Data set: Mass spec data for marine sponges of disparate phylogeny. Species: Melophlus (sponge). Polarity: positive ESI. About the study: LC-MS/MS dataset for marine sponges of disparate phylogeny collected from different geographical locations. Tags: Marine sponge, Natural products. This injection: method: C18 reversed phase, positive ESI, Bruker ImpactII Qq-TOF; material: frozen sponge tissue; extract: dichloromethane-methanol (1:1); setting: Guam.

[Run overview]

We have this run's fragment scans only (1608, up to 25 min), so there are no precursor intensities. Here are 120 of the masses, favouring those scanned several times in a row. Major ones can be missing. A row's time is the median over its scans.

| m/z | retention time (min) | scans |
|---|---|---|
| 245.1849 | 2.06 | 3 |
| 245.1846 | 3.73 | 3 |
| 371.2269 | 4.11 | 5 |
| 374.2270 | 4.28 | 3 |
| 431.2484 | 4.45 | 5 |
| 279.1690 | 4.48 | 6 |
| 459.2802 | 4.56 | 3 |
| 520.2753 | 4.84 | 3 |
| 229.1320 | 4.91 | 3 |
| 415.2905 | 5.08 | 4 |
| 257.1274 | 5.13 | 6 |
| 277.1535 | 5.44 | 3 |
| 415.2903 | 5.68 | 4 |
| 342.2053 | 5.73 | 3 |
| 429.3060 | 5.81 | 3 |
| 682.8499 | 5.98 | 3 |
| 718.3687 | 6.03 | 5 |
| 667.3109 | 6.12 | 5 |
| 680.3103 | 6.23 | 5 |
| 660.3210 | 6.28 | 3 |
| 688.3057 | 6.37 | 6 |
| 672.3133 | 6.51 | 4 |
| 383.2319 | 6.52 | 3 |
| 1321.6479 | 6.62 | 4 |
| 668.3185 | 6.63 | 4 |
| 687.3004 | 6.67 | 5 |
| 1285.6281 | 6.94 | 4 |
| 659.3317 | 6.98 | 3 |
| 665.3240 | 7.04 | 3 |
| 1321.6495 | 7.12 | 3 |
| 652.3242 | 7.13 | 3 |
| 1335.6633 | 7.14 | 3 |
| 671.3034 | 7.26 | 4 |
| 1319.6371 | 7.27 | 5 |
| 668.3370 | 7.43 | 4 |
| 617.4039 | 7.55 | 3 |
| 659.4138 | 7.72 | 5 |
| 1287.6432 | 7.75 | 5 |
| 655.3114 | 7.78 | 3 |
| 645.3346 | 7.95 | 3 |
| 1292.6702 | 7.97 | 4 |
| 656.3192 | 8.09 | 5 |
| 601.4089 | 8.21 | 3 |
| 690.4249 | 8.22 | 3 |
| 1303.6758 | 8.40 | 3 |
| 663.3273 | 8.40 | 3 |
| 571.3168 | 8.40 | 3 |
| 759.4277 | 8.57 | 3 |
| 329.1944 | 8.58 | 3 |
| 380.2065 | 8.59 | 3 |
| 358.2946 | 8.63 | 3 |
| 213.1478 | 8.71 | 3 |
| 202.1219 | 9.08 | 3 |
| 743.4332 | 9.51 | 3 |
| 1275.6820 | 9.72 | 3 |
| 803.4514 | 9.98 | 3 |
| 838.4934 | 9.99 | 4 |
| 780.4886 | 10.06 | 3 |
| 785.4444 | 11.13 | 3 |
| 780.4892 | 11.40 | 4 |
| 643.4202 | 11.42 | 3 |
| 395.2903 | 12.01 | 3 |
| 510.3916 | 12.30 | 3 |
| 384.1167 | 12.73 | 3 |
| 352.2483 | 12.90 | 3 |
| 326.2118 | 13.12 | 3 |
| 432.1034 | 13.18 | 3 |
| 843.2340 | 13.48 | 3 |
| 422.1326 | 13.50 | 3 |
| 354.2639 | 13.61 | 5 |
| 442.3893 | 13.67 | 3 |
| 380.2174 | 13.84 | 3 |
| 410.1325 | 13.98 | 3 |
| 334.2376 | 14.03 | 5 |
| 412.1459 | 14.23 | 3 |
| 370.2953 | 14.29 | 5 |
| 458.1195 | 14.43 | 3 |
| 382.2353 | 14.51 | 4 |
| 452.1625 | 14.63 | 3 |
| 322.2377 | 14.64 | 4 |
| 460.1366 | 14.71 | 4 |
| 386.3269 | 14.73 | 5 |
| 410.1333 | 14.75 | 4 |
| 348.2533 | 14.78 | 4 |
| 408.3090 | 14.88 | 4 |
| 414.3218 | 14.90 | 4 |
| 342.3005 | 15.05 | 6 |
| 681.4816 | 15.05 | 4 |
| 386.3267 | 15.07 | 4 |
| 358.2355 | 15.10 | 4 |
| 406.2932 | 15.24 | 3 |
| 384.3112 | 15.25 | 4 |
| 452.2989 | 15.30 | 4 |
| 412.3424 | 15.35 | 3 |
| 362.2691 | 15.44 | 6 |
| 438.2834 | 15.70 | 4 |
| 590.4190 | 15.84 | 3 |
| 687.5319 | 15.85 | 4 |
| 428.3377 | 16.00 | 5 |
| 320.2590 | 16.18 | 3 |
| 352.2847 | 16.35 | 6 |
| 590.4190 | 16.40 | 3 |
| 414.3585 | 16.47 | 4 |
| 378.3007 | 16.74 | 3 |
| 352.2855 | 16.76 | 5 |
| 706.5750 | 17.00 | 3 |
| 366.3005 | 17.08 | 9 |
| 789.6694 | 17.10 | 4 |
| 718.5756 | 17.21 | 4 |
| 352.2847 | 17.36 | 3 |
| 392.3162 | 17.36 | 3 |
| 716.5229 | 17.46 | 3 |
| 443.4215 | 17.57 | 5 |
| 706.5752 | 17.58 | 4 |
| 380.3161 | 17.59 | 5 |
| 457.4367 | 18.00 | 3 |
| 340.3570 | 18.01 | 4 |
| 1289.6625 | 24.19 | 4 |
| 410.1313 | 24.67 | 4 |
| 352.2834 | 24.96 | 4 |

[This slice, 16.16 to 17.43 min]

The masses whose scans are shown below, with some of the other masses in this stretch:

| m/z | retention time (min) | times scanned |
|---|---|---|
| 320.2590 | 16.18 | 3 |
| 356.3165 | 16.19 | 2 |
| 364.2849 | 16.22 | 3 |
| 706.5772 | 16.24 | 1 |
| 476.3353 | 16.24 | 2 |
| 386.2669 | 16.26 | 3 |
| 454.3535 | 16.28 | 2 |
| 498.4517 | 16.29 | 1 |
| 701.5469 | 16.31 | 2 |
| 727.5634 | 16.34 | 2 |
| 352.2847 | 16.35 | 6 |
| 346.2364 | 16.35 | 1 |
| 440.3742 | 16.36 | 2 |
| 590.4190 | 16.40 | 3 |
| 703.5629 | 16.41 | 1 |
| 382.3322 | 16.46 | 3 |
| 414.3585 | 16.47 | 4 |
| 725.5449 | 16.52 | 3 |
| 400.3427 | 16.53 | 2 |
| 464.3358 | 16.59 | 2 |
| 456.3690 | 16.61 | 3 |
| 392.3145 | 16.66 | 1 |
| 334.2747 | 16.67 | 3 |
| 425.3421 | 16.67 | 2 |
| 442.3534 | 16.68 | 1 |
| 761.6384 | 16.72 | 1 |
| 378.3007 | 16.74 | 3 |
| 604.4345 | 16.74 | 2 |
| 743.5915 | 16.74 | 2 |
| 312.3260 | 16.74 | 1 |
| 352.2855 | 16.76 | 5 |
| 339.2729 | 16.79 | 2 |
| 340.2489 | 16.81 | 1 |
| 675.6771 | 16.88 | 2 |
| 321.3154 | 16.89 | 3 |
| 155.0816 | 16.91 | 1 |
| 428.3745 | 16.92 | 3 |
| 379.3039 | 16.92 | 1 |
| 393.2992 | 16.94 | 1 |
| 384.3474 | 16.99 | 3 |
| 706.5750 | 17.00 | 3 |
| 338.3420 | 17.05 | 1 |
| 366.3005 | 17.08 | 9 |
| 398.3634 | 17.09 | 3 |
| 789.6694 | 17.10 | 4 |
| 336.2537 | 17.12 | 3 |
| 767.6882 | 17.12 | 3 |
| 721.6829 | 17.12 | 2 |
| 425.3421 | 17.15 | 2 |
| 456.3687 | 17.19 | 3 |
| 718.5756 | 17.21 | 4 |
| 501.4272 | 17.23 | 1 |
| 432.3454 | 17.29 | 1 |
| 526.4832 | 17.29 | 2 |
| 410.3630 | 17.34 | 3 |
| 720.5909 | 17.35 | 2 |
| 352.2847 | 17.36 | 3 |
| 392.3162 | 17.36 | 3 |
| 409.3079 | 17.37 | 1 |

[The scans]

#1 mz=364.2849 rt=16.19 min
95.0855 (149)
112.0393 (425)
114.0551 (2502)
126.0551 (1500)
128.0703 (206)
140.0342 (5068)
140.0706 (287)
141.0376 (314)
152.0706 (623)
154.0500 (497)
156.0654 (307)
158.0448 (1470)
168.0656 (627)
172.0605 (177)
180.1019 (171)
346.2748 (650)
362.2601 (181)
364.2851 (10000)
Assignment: Ion C22H38NO3+, likely [M+H]+ of C22H37NO3; structure open. (p = 0.82).
Peak formulas, by exact mass: 112.0393 C5H6NO2+; 114.0551 C5H8NO2+; 126.0551 C6H8NO2+; 128.0703 C6H10NO2+; 140.0342 C6H6NO3+; 140.0706 C7H10NO2+; 152.0706 C8H10NO2+; 154.0500 C7H8NO3+; 156.0654 C7H10NO3+; 168.0656 C8H10NO3+; 346.2748 C22H36NO2+ (H2O lost); 364.2851 precursor

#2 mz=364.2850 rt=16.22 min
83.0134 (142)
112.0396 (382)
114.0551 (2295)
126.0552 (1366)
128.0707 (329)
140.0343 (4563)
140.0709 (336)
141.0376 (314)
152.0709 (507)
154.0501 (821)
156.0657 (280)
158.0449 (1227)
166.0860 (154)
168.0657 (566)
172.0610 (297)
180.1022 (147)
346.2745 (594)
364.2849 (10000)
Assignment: Ion C22H38NO3+, likely [M+H]+ of C22H37NO3; structure open. (p = 0.82).
Peak formulas, by exact mass: 112.0396 C5H6NO2+; 114.0551 C5H8NO2+; 126.0552 C6H8NO2+; 128.0707 C6H10NO2+; 140.0343 C6H6NO3+; 140.0709 C7H10NO2+; 152.0709 C8H10NO2+; 154.0501 C7H8NO3+; 156.0657 C7H10NO3+; 168.0657 C8H10NO3+; 346.2745 C22H36NO2+ (H2O lost); 364.2849 precursor

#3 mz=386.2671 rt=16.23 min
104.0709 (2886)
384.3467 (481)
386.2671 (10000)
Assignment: Elutes with scan 1, and the two masses fit one molecule, C22H37NO3, as [M+H]+ there and [M+Na]+ here. That would make the ion C22H37NNaO3+.
Peak formulas, by exact mass: 104.0709 C4H10NO2+; 386.2671 precursor

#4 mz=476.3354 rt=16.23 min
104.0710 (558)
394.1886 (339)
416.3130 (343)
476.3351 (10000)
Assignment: Ion formula probably C26H47NNaO5+. Another ion of the same compound would help confirm this. (p = 0.90).
Peak formulas, by exact mass: 104.0710 C4H10NO2+; 416.3130 C24H43NNaO3+ (C2H4O2 lost); 476.3351 precursor

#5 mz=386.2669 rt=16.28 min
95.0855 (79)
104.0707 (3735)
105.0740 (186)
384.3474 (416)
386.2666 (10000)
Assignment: Elutes with scan 1, and together they fit one molecule, C22H37NO3, as [M+H]+ there and [M+Na]+ here. So this ion is probably C22H37NNaO3+.
Peak formulas, by exact mass: 104.0707 C4H10NO2+; 386.2666 precursor

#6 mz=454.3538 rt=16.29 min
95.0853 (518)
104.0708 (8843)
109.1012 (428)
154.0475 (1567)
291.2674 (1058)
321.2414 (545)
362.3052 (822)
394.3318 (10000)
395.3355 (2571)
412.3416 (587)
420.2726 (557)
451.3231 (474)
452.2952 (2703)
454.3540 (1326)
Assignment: Ion C26H48NO5+, likely [M+H]+ of C26H47NO5; structure open. (p = 0.73).
Peak formulas, by exact mass: 95.0853 C7H11+; 104.0708 C4H10NO2+; 109.1012 C8H13+; 291.2674 C20H35O+; 321.2414 C20H33O3+; 362.3052 C23H40NO2+ (C3H8O3 lost); 394.3318 C24H44NO3+ (C2H4O2 lost); 412.3416 C24H46NO4+ (C2H2O lost); 454.3540 precursor

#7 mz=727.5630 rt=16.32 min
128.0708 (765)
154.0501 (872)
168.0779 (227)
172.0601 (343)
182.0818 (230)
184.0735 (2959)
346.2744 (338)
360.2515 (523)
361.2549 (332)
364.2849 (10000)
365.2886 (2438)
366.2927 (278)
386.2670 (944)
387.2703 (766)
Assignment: The ion at 364.2849 would be the monomer if this is a proton-bound dimer. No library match. No formula scored well. By mass alone: 154.0501 C7H8NO3+, 128.0708 C6H10NO2+.

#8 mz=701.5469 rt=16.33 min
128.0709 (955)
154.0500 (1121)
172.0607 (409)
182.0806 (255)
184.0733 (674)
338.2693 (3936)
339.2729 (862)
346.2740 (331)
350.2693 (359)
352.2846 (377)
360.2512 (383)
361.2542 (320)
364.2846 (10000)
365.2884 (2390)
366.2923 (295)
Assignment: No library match. No formula scored well. By mass alone: 154.0500 C7H8NO3+, 128.0709 C6H10NO2+.

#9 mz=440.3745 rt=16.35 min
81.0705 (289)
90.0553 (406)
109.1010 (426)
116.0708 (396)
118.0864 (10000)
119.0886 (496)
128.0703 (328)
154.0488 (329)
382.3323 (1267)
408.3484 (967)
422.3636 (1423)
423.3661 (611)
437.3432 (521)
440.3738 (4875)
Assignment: Ion formula probably C26H50NO4+. (p = 0.84). Class: Carboxylic acids and derivatives.
Peak formulas, by exact mass: 90.0553 C3H8NO2+; 109.1010 C8H13+; 118.0864 C5H12NO2+; 382.3323 C23H44NO3+ (C3H6O lost); 408.3484 C25H46NO3+ (CH4O lost); 422.3636 C26H48NO3+ (H2O lost); 440.3738 precursor

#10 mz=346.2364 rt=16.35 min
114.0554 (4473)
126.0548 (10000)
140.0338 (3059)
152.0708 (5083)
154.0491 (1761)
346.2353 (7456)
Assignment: Ion C21H32NO3+, likely [M+H]+ of C21H31NO3; structure open. (p = 0.72).
Peak formulas, by exact mass: 114.0554 C5H8NO2+; 126.0548 C6H8NO2+; 140.0338 C6H6NO3+; 152.0708 C8H10NO2+; 154.0491 C7H8NO3+; 346.2353 precursor
Candidates for C21H31NO3 [M+H]+, with the chance of each: CCCCCCC=CCCCC=CCOC(=O)c1ccc(N)c(O)c1, p=10%; none of these, p=90%

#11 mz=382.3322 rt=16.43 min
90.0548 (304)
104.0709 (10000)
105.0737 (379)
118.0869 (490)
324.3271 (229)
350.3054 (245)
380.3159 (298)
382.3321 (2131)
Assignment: A weak lead: FA 20:1 amide of alanine, C23H43NO3, [M+H]+. (p = 0.78).
Peak formulas, by exact mass: 104.0709 C4H10NO2+; 118.0869 C5H12NO2+; 382.3321 precursor

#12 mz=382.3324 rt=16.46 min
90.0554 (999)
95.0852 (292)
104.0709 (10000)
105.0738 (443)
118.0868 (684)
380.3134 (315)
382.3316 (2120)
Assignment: A weak lead: FA 20:1 amide of alanine, C23H43NO3, [M+H]+. (p = 0.78).
Peak formulas, by exact mass: 90.0554 C3H8NO2+; 104.0709 C4H10NO2+; 118.0868 C5H12NO2+; 382.3316 precursor

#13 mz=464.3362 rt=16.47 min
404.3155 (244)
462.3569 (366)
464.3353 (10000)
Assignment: Ion formula probably C25H47NNaO5+. Another ion of the same compound would help confirm this.

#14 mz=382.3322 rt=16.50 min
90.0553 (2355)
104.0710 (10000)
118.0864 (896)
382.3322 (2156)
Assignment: A weak lead: FA 20:1 amide of alanine, C23H43NO3, [M+H]+. (p = 0.78).
Peak formulas, by exact mass: 90.0553 C3H8NO2+; 104.0710 C4H10NO2+; 118.0864 C5H12NO2+; 382.3322 precursor

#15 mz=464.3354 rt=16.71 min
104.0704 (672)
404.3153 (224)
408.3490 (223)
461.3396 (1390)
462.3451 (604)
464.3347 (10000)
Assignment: Ion formula probably C25H47NNaO5+. Another ion of the same compound would help confirm this.

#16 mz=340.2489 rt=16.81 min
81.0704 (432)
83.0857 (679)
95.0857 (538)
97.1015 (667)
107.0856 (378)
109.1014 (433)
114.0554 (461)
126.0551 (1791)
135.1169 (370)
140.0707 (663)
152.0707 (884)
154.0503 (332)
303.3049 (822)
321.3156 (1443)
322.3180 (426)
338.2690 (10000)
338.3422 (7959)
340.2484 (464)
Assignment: Ion formula probably C19H34NO4+. Some main peaks are unassigned, so the spectrum may be mixed.

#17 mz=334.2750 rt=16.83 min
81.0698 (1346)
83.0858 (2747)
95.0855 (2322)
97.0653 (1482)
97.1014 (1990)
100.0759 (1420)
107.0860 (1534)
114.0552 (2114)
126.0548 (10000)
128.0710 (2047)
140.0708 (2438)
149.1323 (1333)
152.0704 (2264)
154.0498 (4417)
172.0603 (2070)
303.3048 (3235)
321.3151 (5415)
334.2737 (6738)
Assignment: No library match. No formula scored well. By mass alone: 149.1323 C11H17+, 140.0708 C7H10NO2+, 128.0710 C6H10NO2+, 114.0552 C5H8NO2+, 107.0860 C8H11+, 97.1014 C7H13+, 97.0653 C6H9O+, 95.0855 C7H11+, 83.0858 C6H11+, 81.0698 C6H9+.

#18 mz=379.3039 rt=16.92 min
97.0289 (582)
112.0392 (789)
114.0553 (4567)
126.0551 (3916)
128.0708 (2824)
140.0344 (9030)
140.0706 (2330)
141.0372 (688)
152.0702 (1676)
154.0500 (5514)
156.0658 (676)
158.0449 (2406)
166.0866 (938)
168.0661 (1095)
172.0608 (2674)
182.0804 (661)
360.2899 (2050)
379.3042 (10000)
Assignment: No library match. No formula scored well. By mass alone: 154.0500 C7H8NO3+, 140.0344 C6H6NO3+, 128.0708 C6H10NO2+, 126.0551 C6H8NO2+, 114.0553 C5H8NO2+, 112.0392 C5H6NO2+, 97.0289 C5H5O2+.

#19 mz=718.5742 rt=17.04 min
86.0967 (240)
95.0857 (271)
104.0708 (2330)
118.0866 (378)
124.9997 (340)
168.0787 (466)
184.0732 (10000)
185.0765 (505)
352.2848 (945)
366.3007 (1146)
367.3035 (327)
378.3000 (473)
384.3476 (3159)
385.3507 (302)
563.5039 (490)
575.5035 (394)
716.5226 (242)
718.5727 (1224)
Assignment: Level 3: PC O-32:1 | C40H80NO7P | [M+H]+.
Peak formulas, by exact mass: 104.0708 C4H10NO2+; 168.0787 C5H15NO3P+; 184.0732 C5H15NO4P+; 352.2848 C21H38NO3+; 366.3007 C22H40NO3+; 378.3000 C23H40NO3+; 384.3476 C23H46NO3+; 563.5039 C36H67O4+; 718.5727 precursor

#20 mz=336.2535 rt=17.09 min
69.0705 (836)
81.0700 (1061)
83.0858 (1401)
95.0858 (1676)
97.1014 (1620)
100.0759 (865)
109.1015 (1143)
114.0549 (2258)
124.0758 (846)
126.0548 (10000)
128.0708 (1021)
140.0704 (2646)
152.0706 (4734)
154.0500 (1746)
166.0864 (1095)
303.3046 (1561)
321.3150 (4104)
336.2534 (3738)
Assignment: Ion C20H34NO3+, likely [M+H]+ of C20H33NO3; structure open. (p = 0.75).
Peak formulas, by exact mass: 69.0705 C5H9+; 81.0700 C6H9+; 83.0858 C6H11+; 95.0858 C7H11+; 97.1014 C7H13+; 100.0759 C5H10NO+; 109.1015 C8H13+; 114.0549 C5H8NO2+; 124.0758 C7H10NO+; 126.0548 C6H8NO2+; 128.0708 C6H10NO2+; 140.0704 C7H10NO2+; 152.0706 C8H10NO2+; 154.0500 C7H8NO3+; 166.0864 C9H12NO2+; 336.2534 precursor

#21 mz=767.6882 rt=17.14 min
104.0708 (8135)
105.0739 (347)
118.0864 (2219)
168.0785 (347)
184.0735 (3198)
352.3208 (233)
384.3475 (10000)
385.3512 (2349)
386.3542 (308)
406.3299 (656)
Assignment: The ion at 384.3475 would be the monomer if this is a proton-bound dimer. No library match. No formula scored well. By mass alone: 118.0864 C5H12NO2+, 104.0708 C4H10NO2+.

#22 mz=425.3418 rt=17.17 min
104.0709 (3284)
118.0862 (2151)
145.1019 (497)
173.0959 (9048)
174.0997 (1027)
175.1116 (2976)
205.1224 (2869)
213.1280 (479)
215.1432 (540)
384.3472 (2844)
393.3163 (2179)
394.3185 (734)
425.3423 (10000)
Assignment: Ion formula probably C29H45O2+. (p = 0.51).
Peak formulas, by exact mass: 145.1019 C11H13+; 173.0959 C12H13O+; 175.1116 C12H15O+; 205.1224 C13H17O2+; 213.1280 C15H17O+; 215.1432 C15H19O+; 393.3163 C28H41O+ (CH4O lost); 425.3423 precursor

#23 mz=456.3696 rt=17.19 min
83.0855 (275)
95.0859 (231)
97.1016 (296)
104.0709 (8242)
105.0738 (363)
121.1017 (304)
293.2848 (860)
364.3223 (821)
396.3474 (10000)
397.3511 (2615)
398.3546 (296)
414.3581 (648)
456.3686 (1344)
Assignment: Ion formula probably C26H50NO5+. (p = 0.81).
Peak formulas, by exact mass: 104.0709 C4H10NO2+; 293.2848 C20H37O+; 364.3223 C23H42NO2+ (C3H8O3 lost); 396.3474 C24H46NO3+ (C2H4O2 lost); 414.3581 C24H48NO4+ (C2H2O lost); 456.3686 precursor

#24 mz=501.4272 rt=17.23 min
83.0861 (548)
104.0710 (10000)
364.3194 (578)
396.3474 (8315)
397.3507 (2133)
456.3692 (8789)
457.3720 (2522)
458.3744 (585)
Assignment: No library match. No formula scored well. Losses from the precursor: C2H7N to 456.3692. By mass alone: 104.0710 C4H10NO2+, 83.0861 C6H11+.

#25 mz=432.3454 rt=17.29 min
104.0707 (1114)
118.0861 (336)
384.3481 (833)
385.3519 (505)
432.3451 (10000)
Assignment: Ion C25H47NNaO3+, likely [M+Na]+ of C25H47NO3; structure open. Another ion of the same compound would help confirm this. (p = 0.86).
Peak formulas, by exact mass: 104.0707 C4H10NO2+; 118.0861 C5H12NO2+; 384.3481 C23H46NO3+ (C2HNa lost); 432.3451 precursor

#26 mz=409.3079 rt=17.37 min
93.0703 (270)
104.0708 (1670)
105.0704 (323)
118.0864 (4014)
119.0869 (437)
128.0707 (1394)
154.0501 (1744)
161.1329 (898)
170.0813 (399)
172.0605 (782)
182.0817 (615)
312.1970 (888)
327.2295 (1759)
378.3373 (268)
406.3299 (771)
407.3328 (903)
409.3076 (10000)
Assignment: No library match. No formula scored well. By mass alone: 161.1329 C12H17+, 154.0501 C7H8NO3+, 118.0864 C5H12NO2+, 105.0704 C8H9+, 104.0708 C4H10NO2+, 93.0703 C7H9+.

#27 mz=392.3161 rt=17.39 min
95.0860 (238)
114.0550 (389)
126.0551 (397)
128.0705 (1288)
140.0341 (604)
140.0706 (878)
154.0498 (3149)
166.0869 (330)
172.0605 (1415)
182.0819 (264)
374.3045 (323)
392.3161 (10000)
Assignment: Ion C24H42NO3+, likely [M+H]+ of C24H41NO3; structure open. (p = 0.83).
Peak formulas, by exact mass: 95.0860 C7H11+; 114.0550 C5H8NO2+; 126.0551 C6H8NO2+; 128.0705 C6H10NO2+; 140.0341 C6H6NO3+; 140.0706 C7H10NO2+; 154.0498 C7H8NO3+; 166.0869 C9H12NO2+; 182.0819 C9H12NO3+; 374.3045 C24H40NO2+ (H2O lost); 392.3161 precursor

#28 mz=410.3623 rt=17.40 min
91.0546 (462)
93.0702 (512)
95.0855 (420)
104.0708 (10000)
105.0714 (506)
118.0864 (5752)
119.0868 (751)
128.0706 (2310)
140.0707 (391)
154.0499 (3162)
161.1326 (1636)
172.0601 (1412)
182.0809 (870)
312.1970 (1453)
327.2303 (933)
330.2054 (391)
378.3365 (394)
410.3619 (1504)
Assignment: Comes out with scan 25, and together they fit one molecule, C25H47NO3, as [M+Na]+ there and [M+H]+ here. That would make the ion C25H48NO3+.
Peak formulas, by exact mass: 91.0546 C7H7+; 93.0702 C7H9+; 95.0855 C7H11+; 104.0708 C4H10NO2+; 118.0864 C5H12NO2+; 128.0706 C6H10NO2+; 161.1326 C12H17+; 410.3619 precursor

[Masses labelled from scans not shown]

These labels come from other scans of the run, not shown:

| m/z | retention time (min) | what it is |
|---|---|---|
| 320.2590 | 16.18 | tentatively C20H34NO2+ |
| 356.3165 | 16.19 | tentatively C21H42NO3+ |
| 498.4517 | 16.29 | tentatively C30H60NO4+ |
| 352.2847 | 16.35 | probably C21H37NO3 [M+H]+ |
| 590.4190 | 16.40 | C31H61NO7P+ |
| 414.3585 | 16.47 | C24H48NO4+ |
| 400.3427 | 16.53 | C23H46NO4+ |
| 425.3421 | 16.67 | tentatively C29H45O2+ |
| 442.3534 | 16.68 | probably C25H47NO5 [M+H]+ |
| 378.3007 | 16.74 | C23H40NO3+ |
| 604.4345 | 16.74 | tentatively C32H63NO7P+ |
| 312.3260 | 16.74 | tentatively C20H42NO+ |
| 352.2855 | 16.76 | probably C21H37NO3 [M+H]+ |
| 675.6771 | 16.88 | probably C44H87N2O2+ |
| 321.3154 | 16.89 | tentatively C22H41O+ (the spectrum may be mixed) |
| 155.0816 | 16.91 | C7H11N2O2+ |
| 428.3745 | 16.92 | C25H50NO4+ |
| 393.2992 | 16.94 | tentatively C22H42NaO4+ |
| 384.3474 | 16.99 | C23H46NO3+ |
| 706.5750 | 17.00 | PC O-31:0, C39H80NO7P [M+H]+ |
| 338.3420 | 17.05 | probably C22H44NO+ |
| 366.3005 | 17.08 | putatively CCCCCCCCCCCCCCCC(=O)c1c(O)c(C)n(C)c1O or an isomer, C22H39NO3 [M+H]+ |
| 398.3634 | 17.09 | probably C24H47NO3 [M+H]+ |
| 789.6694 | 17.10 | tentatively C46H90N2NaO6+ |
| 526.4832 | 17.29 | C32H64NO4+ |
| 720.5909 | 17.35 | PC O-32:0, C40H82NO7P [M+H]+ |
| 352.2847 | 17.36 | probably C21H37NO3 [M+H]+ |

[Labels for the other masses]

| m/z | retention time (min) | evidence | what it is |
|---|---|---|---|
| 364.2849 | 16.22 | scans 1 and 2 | probably C22H37NO3 [M+H]+ |
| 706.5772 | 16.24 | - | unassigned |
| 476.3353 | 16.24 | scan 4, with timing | probably [M+Na]+ of the molecule that gives 454.3535 (C26H47NO5) |
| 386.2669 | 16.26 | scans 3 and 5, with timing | probably [M+Na]+ of the molecule that gives 364.2849 (C22H37NO3) |
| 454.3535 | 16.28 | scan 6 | probably C26H47NO5 [M+H]+ |
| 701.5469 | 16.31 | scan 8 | unassigned |
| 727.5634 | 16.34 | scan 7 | unassigned |
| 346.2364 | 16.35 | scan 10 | probably C21H31NO3 [M+H]+ |
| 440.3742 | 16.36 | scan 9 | tentatively C26H50NO4+ |
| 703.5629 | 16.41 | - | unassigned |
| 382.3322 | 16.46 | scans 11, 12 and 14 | tentatively FA 20:1 amide of alanine, C23H43NO3 [M+H]+ |
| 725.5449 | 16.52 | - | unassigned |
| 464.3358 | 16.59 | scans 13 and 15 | tentatively C25H47NNaO5+ |
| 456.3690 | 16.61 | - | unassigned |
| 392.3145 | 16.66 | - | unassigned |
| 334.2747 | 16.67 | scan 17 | unassigned |
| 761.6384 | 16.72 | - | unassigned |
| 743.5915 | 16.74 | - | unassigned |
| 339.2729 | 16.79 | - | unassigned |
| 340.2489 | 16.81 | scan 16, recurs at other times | tentatively C19H34NO4+ (the spectrum may be mixed) (perhaps background, or a peak's tail) |
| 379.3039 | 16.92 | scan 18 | unassigned |
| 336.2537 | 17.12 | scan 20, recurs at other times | probably C20H33NO3 [M+H]+ (perhaps background, or a peak's tail) |
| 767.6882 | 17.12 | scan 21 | unassigned |
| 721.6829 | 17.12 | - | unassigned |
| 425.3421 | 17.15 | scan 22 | tentatively C29H45O2+ |
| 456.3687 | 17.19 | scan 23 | tentatively C26H50NO5+ |
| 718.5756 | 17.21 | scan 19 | PC O-32:1, C40H80NO7P [M+H]+ |
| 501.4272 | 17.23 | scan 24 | unassigned |
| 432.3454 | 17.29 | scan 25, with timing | probably [M+Na]+ of the molecule that gives 410.3630 (C25H47NO3) |
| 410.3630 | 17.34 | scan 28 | probably C25H47NO3 [M+H]+ |
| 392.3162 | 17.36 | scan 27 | probably C24H41NO3 [M+H]+ |
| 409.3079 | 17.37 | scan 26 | unassigned |

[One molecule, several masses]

- At 16.22 min, 2 masses probably come from one molecule, C22H37NO3: 364.2849 [M+H]+ and 386.2669 [M+Na]+.
- At 16.28 min, 2 masses probably come from one molecule, C26H47NO5: 454.3535 [M+H]+ and 476.3353 [M+Na]+.
- At 17.34 min, 2 masses probably come from one molecule, C25H47NO3: 410.3630 [M+H]+ and 432.3454 [M+Na]+.